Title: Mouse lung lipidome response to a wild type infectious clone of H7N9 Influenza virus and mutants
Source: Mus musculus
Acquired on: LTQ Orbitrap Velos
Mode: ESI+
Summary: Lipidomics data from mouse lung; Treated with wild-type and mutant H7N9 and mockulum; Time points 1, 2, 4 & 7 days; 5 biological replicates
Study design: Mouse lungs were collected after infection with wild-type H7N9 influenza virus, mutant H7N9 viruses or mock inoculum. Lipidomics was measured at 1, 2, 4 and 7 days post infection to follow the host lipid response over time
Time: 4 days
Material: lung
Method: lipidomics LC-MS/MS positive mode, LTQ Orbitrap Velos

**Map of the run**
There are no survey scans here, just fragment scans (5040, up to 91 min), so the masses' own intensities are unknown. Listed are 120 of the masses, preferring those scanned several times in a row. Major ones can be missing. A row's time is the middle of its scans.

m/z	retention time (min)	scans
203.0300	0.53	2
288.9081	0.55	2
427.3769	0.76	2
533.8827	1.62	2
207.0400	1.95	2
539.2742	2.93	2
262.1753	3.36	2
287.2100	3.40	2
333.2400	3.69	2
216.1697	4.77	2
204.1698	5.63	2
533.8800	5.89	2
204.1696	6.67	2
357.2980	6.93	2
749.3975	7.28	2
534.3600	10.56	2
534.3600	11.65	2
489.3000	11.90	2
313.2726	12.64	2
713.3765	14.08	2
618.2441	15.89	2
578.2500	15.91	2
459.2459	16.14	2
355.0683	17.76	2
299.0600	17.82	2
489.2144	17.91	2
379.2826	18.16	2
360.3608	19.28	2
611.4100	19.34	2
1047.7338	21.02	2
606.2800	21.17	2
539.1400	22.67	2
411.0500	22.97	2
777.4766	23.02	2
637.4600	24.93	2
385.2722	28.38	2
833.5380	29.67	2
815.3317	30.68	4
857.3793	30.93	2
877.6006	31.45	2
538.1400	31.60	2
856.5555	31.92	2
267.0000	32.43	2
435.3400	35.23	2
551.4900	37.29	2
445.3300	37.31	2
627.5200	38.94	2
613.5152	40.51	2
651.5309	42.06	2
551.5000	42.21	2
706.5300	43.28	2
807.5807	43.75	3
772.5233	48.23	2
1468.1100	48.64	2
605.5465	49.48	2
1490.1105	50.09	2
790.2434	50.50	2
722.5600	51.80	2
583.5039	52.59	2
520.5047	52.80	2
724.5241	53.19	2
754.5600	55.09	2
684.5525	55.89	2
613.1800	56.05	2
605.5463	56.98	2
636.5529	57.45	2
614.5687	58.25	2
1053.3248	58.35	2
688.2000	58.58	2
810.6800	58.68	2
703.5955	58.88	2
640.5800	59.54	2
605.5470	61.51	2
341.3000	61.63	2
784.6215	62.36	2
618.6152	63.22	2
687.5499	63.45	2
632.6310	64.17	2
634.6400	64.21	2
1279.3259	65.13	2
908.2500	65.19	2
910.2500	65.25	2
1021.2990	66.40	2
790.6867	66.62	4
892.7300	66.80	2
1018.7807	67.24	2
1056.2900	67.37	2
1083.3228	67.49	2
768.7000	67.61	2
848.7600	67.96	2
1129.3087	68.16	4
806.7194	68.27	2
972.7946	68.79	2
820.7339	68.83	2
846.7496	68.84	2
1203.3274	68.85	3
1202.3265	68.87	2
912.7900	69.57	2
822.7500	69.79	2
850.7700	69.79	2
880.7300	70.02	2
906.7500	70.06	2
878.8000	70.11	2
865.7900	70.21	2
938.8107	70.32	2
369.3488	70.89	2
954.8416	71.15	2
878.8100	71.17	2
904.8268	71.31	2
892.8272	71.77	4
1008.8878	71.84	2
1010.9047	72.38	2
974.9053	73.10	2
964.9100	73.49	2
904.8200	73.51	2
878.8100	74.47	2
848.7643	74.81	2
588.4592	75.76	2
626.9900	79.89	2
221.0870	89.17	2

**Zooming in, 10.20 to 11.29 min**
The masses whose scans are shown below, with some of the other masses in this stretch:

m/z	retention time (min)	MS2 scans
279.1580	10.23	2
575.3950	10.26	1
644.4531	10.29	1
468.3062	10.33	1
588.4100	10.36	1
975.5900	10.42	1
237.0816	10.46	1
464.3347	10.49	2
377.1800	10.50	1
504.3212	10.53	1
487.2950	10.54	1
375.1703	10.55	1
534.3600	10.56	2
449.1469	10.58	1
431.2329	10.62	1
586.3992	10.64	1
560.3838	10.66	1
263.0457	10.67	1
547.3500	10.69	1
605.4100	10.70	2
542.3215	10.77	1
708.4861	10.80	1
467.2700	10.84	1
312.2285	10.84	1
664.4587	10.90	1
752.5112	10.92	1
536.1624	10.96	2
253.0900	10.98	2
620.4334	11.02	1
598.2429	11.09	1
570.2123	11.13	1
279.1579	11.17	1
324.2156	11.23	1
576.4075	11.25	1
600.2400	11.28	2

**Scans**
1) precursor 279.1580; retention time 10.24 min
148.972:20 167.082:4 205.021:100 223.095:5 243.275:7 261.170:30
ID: Composition C16H23O4+; not identified further. A better scan would help confirm this. Some main peaks are unassigned, so the spectrum may be mixed.

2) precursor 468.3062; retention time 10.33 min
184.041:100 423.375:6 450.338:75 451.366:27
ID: Best ion formula, uncertain: C22H47NO7P+. A better scan would help confirm this. Some main peaks are unassigned, so the spectrum may be mixed.

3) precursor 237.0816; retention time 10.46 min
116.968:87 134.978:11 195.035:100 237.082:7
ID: Likely inorganic or metal-containing ion. Confidence 0.93.

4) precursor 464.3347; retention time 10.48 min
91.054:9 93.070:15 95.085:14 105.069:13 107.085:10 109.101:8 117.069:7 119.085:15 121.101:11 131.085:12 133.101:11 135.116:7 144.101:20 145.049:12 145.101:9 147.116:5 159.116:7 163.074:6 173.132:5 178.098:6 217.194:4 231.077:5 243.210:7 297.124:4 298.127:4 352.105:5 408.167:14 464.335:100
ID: Tentatively the lipid CAR 20:4;O (C27H45NO5, [M+H]+). Confidence 0.58.
Peaks: m/z 464.335 precursor; m/z 243.210 C18H27+; m/z 217.194 C16H25+; m/z 178.098 C11H14O2+•; m/z 173.132 C13H17+; m/z 163.074 C10H11O2+; m/z 159.116 C12H15+; m/z 147.116 C11H15+; m/z 145.101 C11H13+; m/z 145.049 C6H9O4+; m/z 144.101 C7H14NO2+; m/z 135.116 C10H15+; m/z 133.101 C10H13+; m/z 131.085 C10H11+; m/z 121.101 C9H13+; m/z 119.085 C9H11+; m/z 117.069 C9H9+; m/z 109.101 C8H13+; m/z 107.085 C8H11+; m/z 105.069 C8H9+; m/z 95.085 C7H11+; m/z 93.070 C7H9+; m/z 91.054 C7H7+

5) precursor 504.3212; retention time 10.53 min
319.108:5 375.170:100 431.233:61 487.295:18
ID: Best ion formula, uncertain: C29H47NO4P+. Confidence 0.59.
Peaks: m/z 487.295 C29H44O4P+; m/z 431.233 C25H36O4P+; m/z 375.170 C21H28O4P+; m/z 319.108 C17H20O4P+
Chance of each structure for C29H43O4P [M+NH4]+: CC(C)(C)c1cc2c(c(C(C)(C)C)c1)OP(=O)(O)Oc1c(cc(C(C)(C)C)cc1C(C)(C)C)C2 (0.39); not listed (0.61)

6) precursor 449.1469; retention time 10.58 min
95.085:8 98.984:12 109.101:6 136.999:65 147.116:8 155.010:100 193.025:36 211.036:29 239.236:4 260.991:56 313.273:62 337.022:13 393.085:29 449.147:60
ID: Mass differences fit C4H8 to 393.085. By mass alone: 147.116 C11H15+, 109.101 C8H13+, 95.085 C7H11+.

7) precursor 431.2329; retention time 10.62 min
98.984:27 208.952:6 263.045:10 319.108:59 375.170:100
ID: Mass differences fit C4H8 to 375.170. Ranked ion formulas (unconfirmed): C25H36O4P+ 0.26.

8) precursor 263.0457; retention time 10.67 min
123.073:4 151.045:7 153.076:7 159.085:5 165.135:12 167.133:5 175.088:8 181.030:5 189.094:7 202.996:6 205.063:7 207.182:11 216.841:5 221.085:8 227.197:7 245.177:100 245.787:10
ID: Best ion formula, uncertain: C13H12O4P+. A better scan would help confirm this. Some main peaks are unassigned, so the spectrum may be mixed.

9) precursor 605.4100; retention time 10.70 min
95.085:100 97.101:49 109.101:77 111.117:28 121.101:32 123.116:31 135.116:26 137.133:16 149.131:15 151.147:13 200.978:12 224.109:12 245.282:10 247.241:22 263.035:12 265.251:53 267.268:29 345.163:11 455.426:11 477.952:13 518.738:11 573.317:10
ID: By mass alone: 151.147 C11H19+, 149.131 C11H17+, 135.116 C10H15+, 123.116 C9H15+, 121.101 C9H13+, 111.117 C8H15+, 109.101 C8H13+, 97.101 C7H13+, 95.085 C7H11+. Ranked ion formulas (unconfirmed): C32H58N2NaO7+ 0.08.

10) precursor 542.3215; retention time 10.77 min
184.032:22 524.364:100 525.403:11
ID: Composition C28H49NO7P+; not identified further. A better scan would help confirm this. Some main peaks are unassigned, so the spectrum may be mixed.

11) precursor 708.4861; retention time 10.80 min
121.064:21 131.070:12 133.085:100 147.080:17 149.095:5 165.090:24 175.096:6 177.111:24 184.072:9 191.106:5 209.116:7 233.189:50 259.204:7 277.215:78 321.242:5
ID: C36H70NO12+; most likely C36H66O12 as [M+NH4]+. No structure assigned. Confidence 0.90.
Peaks: m/z 321.242 C20H33O3+; m/z 277.215 C18H29O2+; m/z 259.204 C18H27O+; m/z 233.189 C16H25O+; m/z 209.116 C12H17O3+; m/z 191.106 C12H15O2+; m/z 177.111 C8H17O4+; m/z 175.096 C8H15O4+; m/z 165.090 C10H13O2+; m/z 149.095 C10H13O+; m/z 147.080 C10H11O+; m/z 133.085 C6H13O3+; m/z 131.070 C6H11O3+; m/z 121.064 C8H9O+
Chance of each structure for C36H66O12 [M+NH4]+: Octoxynol-11, CC(C)(C)CC(C)(C)c1ccc(OCCOCCOCCOCCOCCOCCOCCOCCOCCOCCOCCO)cc1 (0.27); CCCCCCCCc1ccc(OCCOCCOCCOCCOCCOCCOCCOCCOCCOCCOCCO)cc1 (0.20); not listed (0.53)

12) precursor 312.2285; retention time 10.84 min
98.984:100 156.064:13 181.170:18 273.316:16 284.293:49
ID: Best ion formula, uncertain: C14H35NO4P+. Confidence 0.71. Class: Organic phosphoric acids and derivatives. A better scan would help confirm this.
Peaks: m/z 98.984 H4O4P+

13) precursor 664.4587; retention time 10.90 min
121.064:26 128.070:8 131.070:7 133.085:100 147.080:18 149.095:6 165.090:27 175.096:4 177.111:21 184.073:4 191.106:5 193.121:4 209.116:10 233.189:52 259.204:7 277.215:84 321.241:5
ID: Tentatively Oxtoxynol-10, CC(C)(C)CC(C)(C)c1ccc(OCCOCCOCCOCCOCCOCCOCCOCCOCCOCCO)cc1 or a related isomer (C34H62O11, [M+NH4]+). Confidence 0.51. Class: Benzene and substituted derivatives.
Peaks: m/z 321.241 C20H33O3+; m/z 277.215 C18H29O2+; m/z 259.204 C18H27O+; m/z 233.189 C16H25O+; m/z 209.116 C12H17O3+; m/z 193.121 C12H17O2+; m/z 191.106 C12H15O2+; m/z 177.111 C8H17O4+; m/z 175.096 C8H15O4+; m/z 165.090 C10H13O2+; m/z 149.095 C10H13O+; m/z 147.080 C10H11O+; m/z 133.085 C6H13O3+; m/z 131.070 C6H11O3+; m/z 121.064 C8H9O+
Chance of each structure for C34H62O11 [M+NH4]+: Oxtoxynol-10, CC(C)(C)CC(C)(C)c1ccc(OCCOCCOCCOCCOCCOCCOCCOCCOCCOCCO)cc1 (0.29); CCCCCCCCc1ccc(OCCOCCOCCOCCOCCOCCOCCOCCOCCOCCO)cc1 (0.09); CCCCCC(C)(C)c1ccc(OCCOCCOCCOCCOCCOCCOCCOCCOCCOCCO)cc1 (0.03); not listed (0.59)

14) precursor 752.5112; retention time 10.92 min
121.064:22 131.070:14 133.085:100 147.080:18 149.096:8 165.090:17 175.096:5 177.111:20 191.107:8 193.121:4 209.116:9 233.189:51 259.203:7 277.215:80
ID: Tentatively CC(C)(C)CC(C)(C)c1ccc(OCCOCCOCCOCCOCCOCCOCCOCCOCCOCCOCCOCCO)cc1 or a related isomer (C38H70O13, [M+NH4]+). Confidence 0.51.
Peaks: m/z 277.215 C18H29O2+; m/z 259.203 C18H27O+; m/z 233.189 C16H25O+; m/z 209.116 C12H17O3+; m/z 193.121 C12H17O2+; m/z 191.107 C12H15O2+; m/z 177.111 C8H17O4+; m/z 175.096 C8H15O4+; m/z 165.090 C10H13O2+; m/z 149.096 C10H13O+; m/z 147.080 C10H11O+; m/z 133.085 C6H13O3+; m/z 131.070 C6H11O3+; m/z 121.064 C8H9O+
Chance of each structure for C38H70O13 [M+NH4]+: CC(C)(C)CC(C)(C)c1ccc(OCCOCCOCCOCCOCCOCCOCCOCCOCCOCCOCCOCCO)cc1 (0.25); CCCCCCCCc1ccc(OCCOCCOCCOCCOCCOCCOCCOCCOCCOCCOCCOCCO)cc1 (0.17); not listed (0.58)

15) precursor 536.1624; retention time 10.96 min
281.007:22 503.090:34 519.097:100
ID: Likely siloxane background ion. A better scan would help confirm this. Confidence 0.93.

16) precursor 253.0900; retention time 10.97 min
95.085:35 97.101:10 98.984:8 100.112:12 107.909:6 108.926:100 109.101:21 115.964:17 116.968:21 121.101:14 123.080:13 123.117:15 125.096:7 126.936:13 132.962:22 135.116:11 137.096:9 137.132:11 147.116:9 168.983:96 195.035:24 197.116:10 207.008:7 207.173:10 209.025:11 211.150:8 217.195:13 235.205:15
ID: By mass alone: 147.116 C11H15+, 137.096 C9H13O+, 125.096 C8H13O+, 123.117 C9H15+, 123.080 C8H11O+, 121.101 C9H13+, 109.101 C8H13+, 97.101 C7H13+, 95.085 C7H11+.

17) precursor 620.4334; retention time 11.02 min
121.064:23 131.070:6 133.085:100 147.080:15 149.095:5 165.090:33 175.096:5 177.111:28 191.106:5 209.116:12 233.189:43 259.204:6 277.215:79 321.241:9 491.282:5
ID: Tentatively CCCCCCCCc1ccc(OCCOCCOCCOCCOCCOCCOCCOCCOCCO)cc1 or a related isomer (C32H58O10, [M+NH4]+). Confidence 0.52. Class: Benzene and substituted derivatives.
Peaks: m/z 491.282 C24H43O10+; m/z 321.241 C20H33O3+; m/z 277.215 C18H29O2+; m/z 259.204 C18H27O+; m/z 233.189 C16H25O+; m/z 209.116 C12H17O3+; m/z 191.106 C12H15O2+; m/z 177.111 C8H17O4+; m/z 175.096 C8H15O4+; m/z 165.090 C10H13O2+; m/z 149.095 C10H13O+; m/z 147.080 C10H11O+; m/z 133.085 C6H13O3+; m/z 131.070 C6H11O3+; m/z 121.064 C8H9O+

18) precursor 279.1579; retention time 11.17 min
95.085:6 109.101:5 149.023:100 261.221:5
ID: C16H23O4+; most likely C16H22O4 as [M+H]+. No structure assigned. Confidence 0.98. Class: Benzene and substituted derivatives.
Peaks: m/z 149.023 C8H5O3+; m/z 109.101 C8H13+; m/z 95.085 C7H11+

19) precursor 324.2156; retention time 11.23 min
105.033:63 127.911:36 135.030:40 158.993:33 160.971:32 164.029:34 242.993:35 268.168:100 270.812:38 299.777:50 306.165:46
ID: C18H30NO4+; most likely C18H29NO4 as [M+H]+. No structure assigned.

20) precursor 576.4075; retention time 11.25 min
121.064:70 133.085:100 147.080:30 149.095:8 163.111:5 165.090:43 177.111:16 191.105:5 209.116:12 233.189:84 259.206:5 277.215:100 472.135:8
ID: Tentatively Anapoe-X-114, CC(C)(C)CC(C)(C)c1ccc(OCCOCCOCCOCCOCCOCCOCCOCCO)cc1 or a related isomer (C30H54O9, [M+NH4]+). Confidence 0.52. Class: Benzene and substituted derivatives.
Peaks: m/z 277.215 C18H29O2+; m/z 259.206 C18H27O+; m/z 233.189 C16H25O+; m/z 209.116 C12H17O3+; m/z 191.105 C12H15O2+; m/z 177.111 C8H17O4+; m/z 165.090 C10H13O2+; m/z 163.111 C11H15O+; m/z 149.095 C10H13O+; m/z 147.080 C10H11O+; m/z 133.085 C6H13O3+; m/z 121.064 C8H9O+
Chance of each structure for C30H54O9 [M+NH4]+: Anapoe-X-114, CC(C)(C)CC(C)(C)c1ccc(OCCOCCOCCOCCOCCOCCOCCOCCO)cc1 (0.47); not listed (0.53)

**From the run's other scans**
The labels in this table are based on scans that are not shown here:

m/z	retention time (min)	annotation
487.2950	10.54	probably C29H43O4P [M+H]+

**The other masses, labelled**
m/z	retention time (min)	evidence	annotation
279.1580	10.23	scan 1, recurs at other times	probably C16H23O4+ (the spectrum may be mixed) (perhaps background, or a peak's tail)
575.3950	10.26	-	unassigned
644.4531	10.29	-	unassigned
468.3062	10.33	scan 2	tentatively C22H47NO7P+ (the spectrum may be mixed)
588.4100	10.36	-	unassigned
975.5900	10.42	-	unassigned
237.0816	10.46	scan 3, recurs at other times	probably an inorganic or metal-containing ion (perhaps background, or a peak's tail)
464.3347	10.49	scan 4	tentatively CAR 20:4;O, C27H45NO5 [M+H]+
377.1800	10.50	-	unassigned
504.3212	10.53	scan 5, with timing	probably [M+NH4]+ of the molecule that gives 487.2950 (C29H43O4P)
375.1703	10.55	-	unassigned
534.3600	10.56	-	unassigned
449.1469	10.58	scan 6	unassigned
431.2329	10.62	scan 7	unassigned
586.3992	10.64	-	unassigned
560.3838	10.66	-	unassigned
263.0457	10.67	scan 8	tentatively C13H12O4P+ (the spectrum may be mixed)
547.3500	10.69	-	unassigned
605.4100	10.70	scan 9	unassigned
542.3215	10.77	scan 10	probably C28H49NO7P+ (the spectrum may be mixed)
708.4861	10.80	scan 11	probably C36H66O12 [M+NH4]+
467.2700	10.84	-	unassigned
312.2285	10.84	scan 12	tentatively C14H35NO4P+
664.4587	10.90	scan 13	tentatively Oxtoxynol-10 or an isomer, C34H62O11 [M+NH4]+, usually a lab contaminant
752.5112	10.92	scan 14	tentatively CC(C)(C)CC(C)(C)c1ccc(OCCOCCOCCOCCOCCOCCOCCOCCOCCOCCOCCOCCO)cc1 or an isomer, C38H70O13 [M+NH4]+, usually a lab contaminant
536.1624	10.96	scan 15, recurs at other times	probably a siloxane background ion (perhaps background, or a peak's tail)
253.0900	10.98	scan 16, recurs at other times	unassigned (perhaps background, or a peak's tail)
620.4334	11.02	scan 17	tentatively CCCCCCCCc1ccc(OCCOCCOCCOCCOCCOCCOCCOCCOCCO)cc1 or an isomer, C32H58O10 [M+NH4]+, usually a lab contaminant
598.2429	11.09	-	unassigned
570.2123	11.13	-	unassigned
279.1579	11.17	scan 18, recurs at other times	probably C16H22O4 [M+H]+ (perhaps background, or a peak's tail)
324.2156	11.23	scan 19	probably C18H29NO4 [M+H]+
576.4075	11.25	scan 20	tentatively Anapoe-X-114 or an isomer, C30H54O9 [M+NH4]+, usually a lab contaminant
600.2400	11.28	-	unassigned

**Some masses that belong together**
- At 10.54 min, 2 masses probably come from one molecule, C29H43O4P: 487.2950 [M+H]+ and 504.3212 [M+NH4]+.